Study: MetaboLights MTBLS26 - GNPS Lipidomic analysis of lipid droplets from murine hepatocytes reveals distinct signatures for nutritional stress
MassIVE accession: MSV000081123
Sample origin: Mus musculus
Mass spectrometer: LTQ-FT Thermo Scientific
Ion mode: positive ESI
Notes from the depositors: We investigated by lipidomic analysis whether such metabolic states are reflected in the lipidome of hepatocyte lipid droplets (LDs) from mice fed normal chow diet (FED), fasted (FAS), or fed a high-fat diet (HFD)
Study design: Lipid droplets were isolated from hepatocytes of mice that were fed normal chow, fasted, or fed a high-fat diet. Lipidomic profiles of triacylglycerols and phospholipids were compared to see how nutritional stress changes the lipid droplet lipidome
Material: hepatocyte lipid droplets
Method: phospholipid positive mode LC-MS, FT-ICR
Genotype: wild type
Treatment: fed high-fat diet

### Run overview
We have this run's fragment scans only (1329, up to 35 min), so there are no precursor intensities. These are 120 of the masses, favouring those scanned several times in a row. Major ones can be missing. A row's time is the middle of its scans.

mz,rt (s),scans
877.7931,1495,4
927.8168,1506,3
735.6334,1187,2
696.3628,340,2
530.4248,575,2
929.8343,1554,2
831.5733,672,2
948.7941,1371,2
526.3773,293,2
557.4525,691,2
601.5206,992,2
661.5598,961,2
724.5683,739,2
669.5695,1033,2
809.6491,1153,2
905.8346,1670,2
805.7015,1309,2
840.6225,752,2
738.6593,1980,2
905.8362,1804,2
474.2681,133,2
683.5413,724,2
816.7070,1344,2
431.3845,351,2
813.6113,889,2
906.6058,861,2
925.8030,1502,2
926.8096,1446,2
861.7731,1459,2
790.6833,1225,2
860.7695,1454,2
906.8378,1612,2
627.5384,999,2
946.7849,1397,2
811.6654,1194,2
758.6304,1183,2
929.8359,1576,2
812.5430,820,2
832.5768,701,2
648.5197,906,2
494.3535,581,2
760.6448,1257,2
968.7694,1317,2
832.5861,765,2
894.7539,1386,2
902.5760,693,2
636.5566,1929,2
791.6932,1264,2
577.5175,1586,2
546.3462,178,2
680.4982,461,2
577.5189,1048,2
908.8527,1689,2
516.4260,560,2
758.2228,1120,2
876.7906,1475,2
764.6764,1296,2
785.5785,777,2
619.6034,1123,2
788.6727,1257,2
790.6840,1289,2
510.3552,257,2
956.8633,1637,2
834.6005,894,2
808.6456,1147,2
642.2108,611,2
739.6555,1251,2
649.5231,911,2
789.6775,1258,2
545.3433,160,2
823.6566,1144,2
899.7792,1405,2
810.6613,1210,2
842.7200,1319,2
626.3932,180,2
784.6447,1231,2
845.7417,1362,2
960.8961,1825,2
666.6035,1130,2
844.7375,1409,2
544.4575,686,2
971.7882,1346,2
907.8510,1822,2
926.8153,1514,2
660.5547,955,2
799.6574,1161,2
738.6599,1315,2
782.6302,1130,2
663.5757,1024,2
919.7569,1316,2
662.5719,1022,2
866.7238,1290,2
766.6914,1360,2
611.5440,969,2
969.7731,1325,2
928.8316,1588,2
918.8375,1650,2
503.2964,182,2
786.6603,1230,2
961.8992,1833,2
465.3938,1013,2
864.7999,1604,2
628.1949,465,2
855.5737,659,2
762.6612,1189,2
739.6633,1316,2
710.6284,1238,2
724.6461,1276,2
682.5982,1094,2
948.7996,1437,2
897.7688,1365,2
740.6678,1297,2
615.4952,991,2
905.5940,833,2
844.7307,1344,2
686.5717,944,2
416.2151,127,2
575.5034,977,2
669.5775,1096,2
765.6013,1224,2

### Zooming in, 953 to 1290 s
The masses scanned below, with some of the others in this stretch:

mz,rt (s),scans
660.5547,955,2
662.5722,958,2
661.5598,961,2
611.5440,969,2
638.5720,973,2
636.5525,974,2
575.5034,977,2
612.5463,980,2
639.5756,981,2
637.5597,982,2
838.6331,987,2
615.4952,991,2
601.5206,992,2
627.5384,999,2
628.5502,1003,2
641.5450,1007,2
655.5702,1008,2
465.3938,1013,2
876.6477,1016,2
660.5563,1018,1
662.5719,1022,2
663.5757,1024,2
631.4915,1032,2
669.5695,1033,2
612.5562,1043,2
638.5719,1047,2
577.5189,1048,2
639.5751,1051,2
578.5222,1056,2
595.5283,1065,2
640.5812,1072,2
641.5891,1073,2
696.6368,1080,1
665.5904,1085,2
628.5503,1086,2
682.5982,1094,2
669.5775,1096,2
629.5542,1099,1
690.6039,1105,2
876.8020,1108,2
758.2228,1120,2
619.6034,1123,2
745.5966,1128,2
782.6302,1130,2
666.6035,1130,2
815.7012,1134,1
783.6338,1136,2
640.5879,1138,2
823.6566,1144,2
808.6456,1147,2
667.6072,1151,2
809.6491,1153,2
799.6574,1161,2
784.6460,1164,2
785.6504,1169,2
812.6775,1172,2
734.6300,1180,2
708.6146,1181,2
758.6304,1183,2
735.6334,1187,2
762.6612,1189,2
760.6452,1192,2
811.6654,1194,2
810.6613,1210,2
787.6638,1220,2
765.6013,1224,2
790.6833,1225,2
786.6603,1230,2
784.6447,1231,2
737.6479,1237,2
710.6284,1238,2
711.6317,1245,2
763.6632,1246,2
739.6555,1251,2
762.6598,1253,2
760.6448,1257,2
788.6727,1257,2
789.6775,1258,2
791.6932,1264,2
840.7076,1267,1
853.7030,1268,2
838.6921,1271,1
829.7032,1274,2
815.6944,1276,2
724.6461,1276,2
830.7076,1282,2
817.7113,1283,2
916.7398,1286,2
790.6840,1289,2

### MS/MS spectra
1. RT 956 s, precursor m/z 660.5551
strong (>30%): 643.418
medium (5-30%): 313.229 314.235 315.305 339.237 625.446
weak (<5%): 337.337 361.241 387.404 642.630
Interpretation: Tentative composition C41H74NO5+. A better scan would help confirm this. Much of the strong signal is not assigned to this ion.

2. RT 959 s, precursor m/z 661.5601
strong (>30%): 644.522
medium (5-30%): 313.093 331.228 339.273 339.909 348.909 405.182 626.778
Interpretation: Tentative composition C41H74NO5+. The selected precursor is its M+1 isotope peak. Estimated probability 0.61.

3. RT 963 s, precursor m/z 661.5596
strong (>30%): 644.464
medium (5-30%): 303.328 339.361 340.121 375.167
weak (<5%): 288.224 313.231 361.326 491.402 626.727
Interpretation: Tentative composition C41H74NO5+. The selected precursor is its M+1 isotope peak.

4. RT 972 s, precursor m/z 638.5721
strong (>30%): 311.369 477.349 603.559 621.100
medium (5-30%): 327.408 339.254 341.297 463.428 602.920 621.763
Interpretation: Tentative composition C39H76NO5+.

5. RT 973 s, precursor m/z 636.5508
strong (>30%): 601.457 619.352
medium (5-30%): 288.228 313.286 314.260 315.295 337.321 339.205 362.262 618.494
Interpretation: Tentative composition C39H74NO5+. A better scan would help confirm this. Much of the strong signal is not assigned to this ion.

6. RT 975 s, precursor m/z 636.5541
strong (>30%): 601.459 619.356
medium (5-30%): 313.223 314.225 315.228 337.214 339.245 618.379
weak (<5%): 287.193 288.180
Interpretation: Tentative composition C39H74NO5+. A better scan would help confirm this. Much of the strong signal is not assigned to this ion.

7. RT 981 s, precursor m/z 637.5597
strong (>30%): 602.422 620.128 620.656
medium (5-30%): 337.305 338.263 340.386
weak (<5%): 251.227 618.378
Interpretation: Tentative composition C39H74NO5+. The selected precursor is its M+1 isotope peak.

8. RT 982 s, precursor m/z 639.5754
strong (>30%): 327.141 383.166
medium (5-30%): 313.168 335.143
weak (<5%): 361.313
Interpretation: Tentative composition C39H76NO5+. The selected precursor is its M+1 isotope peak.

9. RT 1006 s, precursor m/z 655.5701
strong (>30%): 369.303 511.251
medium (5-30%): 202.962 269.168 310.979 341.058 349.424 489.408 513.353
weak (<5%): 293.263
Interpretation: Tentative composition C39H76NO6+. The selected precursor is its M+1 isotope peak. Estimated probability 0.52.

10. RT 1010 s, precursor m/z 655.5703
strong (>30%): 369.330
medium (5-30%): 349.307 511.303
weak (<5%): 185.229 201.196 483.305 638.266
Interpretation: Tentative composition C39H76NO6+. The selected precursor is its M+1 isotope peak.

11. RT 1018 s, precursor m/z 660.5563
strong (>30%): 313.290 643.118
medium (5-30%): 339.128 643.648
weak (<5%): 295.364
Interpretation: Tentative composition C39H75NNaO5+. Another ion of the same compound would help confirm this. Estimated probability 0.79.
Fragment ions:
m/z 313.290 C23H37+

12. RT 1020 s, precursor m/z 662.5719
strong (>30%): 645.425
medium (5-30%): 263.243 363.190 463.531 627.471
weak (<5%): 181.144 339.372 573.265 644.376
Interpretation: Tentative composition C41H76NO5+. A better scan would help confirm this. Much of the strong signal is not assigned to this ion.

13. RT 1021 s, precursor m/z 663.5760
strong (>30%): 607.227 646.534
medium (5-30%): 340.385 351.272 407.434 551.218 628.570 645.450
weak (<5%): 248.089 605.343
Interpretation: Tentative composition C41H76NO5+. The selected precursor is its M+1 isotope peak.

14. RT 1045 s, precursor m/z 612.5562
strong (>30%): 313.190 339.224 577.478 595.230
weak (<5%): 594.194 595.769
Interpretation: Tentative composition C37H74NO5+. A better scan would help confirm this. Much of the strong signal is not assigned to this ion.

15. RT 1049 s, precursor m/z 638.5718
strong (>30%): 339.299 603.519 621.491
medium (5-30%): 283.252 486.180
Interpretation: Tentative composition C39H76NO5+. A better scan would help confirm this. Much of the strong signal is not assigned to this ion.

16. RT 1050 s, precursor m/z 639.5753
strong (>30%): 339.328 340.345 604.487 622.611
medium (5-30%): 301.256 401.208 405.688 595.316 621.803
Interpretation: Tentative composition C39H76NO5+. The selected precursor is its M+1 isotope peak.

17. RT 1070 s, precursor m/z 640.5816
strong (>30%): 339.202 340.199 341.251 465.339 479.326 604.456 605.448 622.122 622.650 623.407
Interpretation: Tentative composition C39H78NO5+. A better scan would help confirm this. Much of the strong signal is not assigned to this ion.

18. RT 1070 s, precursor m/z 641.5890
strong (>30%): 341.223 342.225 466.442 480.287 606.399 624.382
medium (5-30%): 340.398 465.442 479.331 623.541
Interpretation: Tentative composition C39H78NO5+. The selected precursor is its M+1 isotope peak.

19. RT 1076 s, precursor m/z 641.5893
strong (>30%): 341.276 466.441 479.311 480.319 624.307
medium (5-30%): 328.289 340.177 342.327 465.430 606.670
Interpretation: Tentative composition C39H78NO5+. The selected precursor is its M+1 isotope peak.

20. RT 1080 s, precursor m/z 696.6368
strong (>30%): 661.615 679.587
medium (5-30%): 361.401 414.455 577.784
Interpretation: Reads as inorganic or metal-containing ion. Estimated probability 0.65.

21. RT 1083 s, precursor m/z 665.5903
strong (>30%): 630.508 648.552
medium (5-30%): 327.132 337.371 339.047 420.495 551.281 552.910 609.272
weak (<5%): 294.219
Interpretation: Tentative composition C41H78NO5+. The selected precursor is its M+1 isotope peak.

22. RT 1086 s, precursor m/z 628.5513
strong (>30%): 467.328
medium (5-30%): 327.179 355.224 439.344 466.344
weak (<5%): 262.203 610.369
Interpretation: Tentative composition C37H74NO6+. A better scan would help confirm this. Much of the strong signal is not assigned to this ion.

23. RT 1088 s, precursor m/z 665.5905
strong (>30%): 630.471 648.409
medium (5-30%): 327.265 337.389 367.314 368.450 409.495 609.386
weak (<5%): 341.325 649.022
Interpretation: Tentative composition C41H78NO5+. The selected precursor is its M+1 isotope peak.

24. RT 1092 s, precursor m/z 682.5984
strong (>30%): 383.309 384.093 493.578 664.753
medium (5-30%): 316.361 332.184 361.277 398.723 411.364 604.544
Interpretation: Tentative composition C41H80NO6+. Much of the strong signal is not assigned to this ion.

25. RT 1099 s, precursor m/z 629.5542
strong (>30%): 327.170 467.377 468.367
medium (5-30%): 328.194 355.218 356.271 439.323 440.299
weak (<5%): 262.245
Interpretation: Tentative composition C37H74NO6+. The selected precursor is its M+1 isotope peak.

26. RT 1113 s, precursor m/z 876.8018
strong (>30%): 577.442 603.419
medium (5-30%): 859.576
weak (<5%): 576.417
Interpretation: Tentative composition C55H106NO6+. Much of the strong signal is not assigned to this ion.

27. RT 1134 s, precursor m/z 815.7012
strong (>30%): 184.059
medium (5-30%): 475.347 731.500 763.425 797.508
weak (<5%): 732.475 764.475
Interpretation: Tentative composition C51H92NO6+. The selected precursor is its M+1 isotope peak. Estimated probability 0.64.

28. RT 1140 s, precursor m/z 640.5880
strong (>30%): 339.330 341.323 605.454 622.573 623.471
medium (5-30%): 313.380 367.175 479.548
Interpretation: Tentative composition C39H78NO5+. A better scan would help confirm this. Much of the strong signal is not assigned to this ion.

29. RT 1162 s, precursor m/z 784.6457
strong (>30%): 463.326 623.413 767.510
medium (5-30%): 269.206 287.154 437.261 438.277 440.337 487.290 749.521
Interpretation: Tentative composition C49H86NO6+.

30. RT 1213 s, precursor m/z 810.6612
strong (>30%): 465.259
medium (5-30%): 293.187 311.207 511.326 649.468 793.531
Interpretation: Tentative composition C49H89NNaO6+. Another ion of the same compound would help confirm this. Much of the strong signal is not assigned to this ion.

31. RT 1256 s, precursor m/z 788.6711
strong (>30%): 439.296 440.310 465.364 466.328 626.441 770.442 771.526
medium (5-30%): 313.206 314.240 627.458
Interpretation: Tentative composition C49H90NO6+. A better scan would help confirm this. Estimated probability 0.69.

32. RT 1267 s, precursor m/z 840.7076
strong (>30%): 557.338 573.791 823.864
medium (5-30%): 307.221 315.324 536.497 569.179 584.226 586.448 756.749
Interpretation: Tentative composition C53H94NO6+. A better scan would help confirm this. Much of the strong signal is not assigned to this ion.

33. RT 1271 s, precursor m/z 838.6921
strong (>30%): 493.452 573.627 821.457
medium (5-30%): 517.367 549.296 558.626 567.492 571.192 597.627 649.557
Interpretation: Tentative composition C53H92NO6+. A better scan would help confirm this.

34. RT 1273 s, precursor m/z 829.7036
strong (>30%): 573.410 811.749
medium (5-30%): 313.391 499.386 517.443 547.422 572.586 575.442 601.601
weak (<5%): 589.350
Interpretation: Tentative composition C51H93N2O6+. Another ion of the same compound would help confirm this. Estimated probability 0.51.
Fragment ions:
m/z 517.443 C30H61O6+
m/z 573.410 C35H57O6+
m/z 575.442 C34H59N2O5+
m/z 601.601 C40H77N2O+

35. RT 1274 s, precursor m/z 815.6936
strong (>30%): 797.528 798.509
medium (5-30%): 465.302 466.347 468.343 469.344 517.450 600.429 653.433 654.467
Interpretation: Tentative composition C51H92NO6+. The selected precursor is its M+1 isotope peak.

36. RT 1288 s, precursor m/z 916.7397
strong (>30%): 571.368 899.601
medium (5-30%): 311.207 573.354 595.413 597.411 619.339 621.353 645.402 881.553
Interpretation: Tentative composition C59H98NO6+. A better scan would help confirm this. Much of the strong signal is not assigned to this ion.

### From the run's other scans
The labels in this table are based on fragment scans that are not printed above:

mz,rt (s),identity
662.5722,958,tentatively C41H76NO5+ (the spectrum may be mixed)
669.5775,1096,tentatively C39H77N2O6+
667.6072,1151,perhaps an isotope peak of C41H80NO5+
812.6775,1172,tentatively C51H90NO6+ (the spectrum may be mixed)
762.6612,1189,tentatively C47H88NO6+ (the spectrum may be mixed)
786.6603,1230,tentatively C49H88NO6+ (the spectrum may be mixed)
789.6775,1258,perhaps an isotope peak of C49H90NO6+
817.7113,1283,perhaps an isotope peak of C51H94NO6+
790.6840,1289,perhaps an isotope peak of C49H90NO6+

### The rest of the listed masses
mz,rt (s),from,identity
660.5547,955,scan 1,tentatively C41H74NO5+ (the spectrum may be mixed)
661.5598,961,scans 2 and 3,perhaps an isotope peak of C41H74NO5+
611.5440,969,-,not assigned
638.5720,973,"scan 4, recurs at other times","tentatively C39H76NO5+ (perhaps background, or a peak's tail)"
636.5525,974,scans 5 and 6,tentatively C39H74NO5+ (the spectrum may be mixed)
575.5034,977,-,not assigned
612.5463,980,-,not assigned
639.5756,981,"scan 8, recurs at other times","perhaps an isotope peak of C39H76NO5+ (perhaps background, or a peak's tail)"
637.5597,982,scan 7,perhaps an isotope peak of C39H74NO5+
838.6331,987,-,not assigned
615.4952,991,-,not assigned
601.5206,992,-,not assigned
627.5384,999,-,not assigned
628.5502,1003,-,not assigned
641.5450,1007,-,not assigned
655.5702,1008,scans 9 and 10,perhaps an isotope peak of C39H76NO6+
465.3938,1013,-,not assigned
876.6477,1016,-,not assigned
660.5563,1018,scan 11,tentatively C39H75NNaO5+
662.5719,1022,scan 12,tentatively C41H76NO5+ (the spectrum may be mixed)
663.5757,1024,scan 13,perhaps an isotope peak of C41H76NO5+
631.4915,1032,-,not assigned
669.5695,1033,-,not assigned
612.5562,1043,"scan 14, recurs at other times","tentatively C37H74NO5+ (the spectrum may be mixed) (perhaps background, or a peak's tail)"
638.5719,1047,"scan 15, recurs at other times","tentatively C39H76NO5+ (the spectrum may be mixed) (perhaps background, or a peak's tail)"
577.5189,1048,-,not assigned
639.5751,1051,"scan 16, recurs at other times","perhaps an isotope peak of C39H76NO5+ (perhaps background, or a peak's tail)"
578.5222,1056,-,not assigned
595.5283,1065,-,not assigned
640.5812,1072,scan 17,tentatively C39H78NO5+ (the spectrum may be mixed)
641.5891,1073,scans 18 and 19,perhaps an isotope peak of C39H78NO5+
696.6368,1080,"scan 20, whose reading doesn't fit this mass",not assigned
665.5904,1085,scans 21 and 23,perhaps an isotope peak of C41H78NO5+
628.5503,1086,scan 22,tentatively C37H74NO6+ (the spectrum may be mixed)
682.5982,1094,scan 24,tentatively C41H80NO6+ (the spectrum may be mixed)
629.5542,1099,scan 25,perhaps an isotope peak of C37H74NO6+
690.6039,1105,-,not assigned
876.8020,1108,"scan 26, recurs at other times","tentatively C55H106NO6+ (the spectrum may be mixed) (perhaps background, or a peak's tail)"
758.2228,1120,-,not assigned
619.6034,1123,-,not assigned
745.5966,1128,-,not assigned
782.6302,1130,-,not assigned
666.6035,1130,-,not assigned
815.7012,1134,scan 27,perhaps an isotope peak of C51H92NO6+
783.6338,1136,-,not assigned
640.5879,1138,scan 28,tentatively C39H78NO5+ (the spectrum may be mixed)
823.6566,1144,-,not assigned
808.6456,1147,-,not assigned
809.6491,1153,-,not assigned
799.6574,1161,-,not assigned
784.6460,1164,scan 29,tentatively C49H86NO6+
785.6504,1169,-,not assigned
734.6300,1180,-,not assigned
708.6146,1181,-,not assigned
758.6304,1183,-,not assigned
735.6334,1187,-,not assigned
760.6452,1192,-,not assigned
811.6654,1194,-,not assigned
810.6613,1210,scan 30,tentatively C49H89NNaO6+ (the spectrum may be mixed)
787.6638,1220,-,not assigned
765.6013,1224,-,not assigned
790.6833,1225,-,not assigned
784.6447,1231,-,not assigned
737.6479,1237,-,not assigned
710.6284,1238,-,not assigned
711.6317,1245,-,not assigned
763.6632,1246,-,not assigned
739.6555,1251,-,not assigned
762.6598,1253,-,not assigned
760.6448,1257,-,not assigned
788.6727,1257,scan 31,tentatively C49H90NO6+
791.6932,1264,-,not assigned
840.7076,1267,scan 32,tentatively C53H94NO6+ (the spectrum may be mixed)
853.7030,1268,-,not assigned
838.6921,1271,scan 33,tentatively C53H92NO6+
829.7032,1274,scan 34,tentatively C51H93N2O6+
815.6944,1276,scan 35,perhaps an isotope peak of C51H92NO6+
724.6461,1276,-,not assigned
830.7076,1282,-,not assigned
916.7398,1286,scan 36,tentatively C59H98NO6+ (the spectrum may be mixed)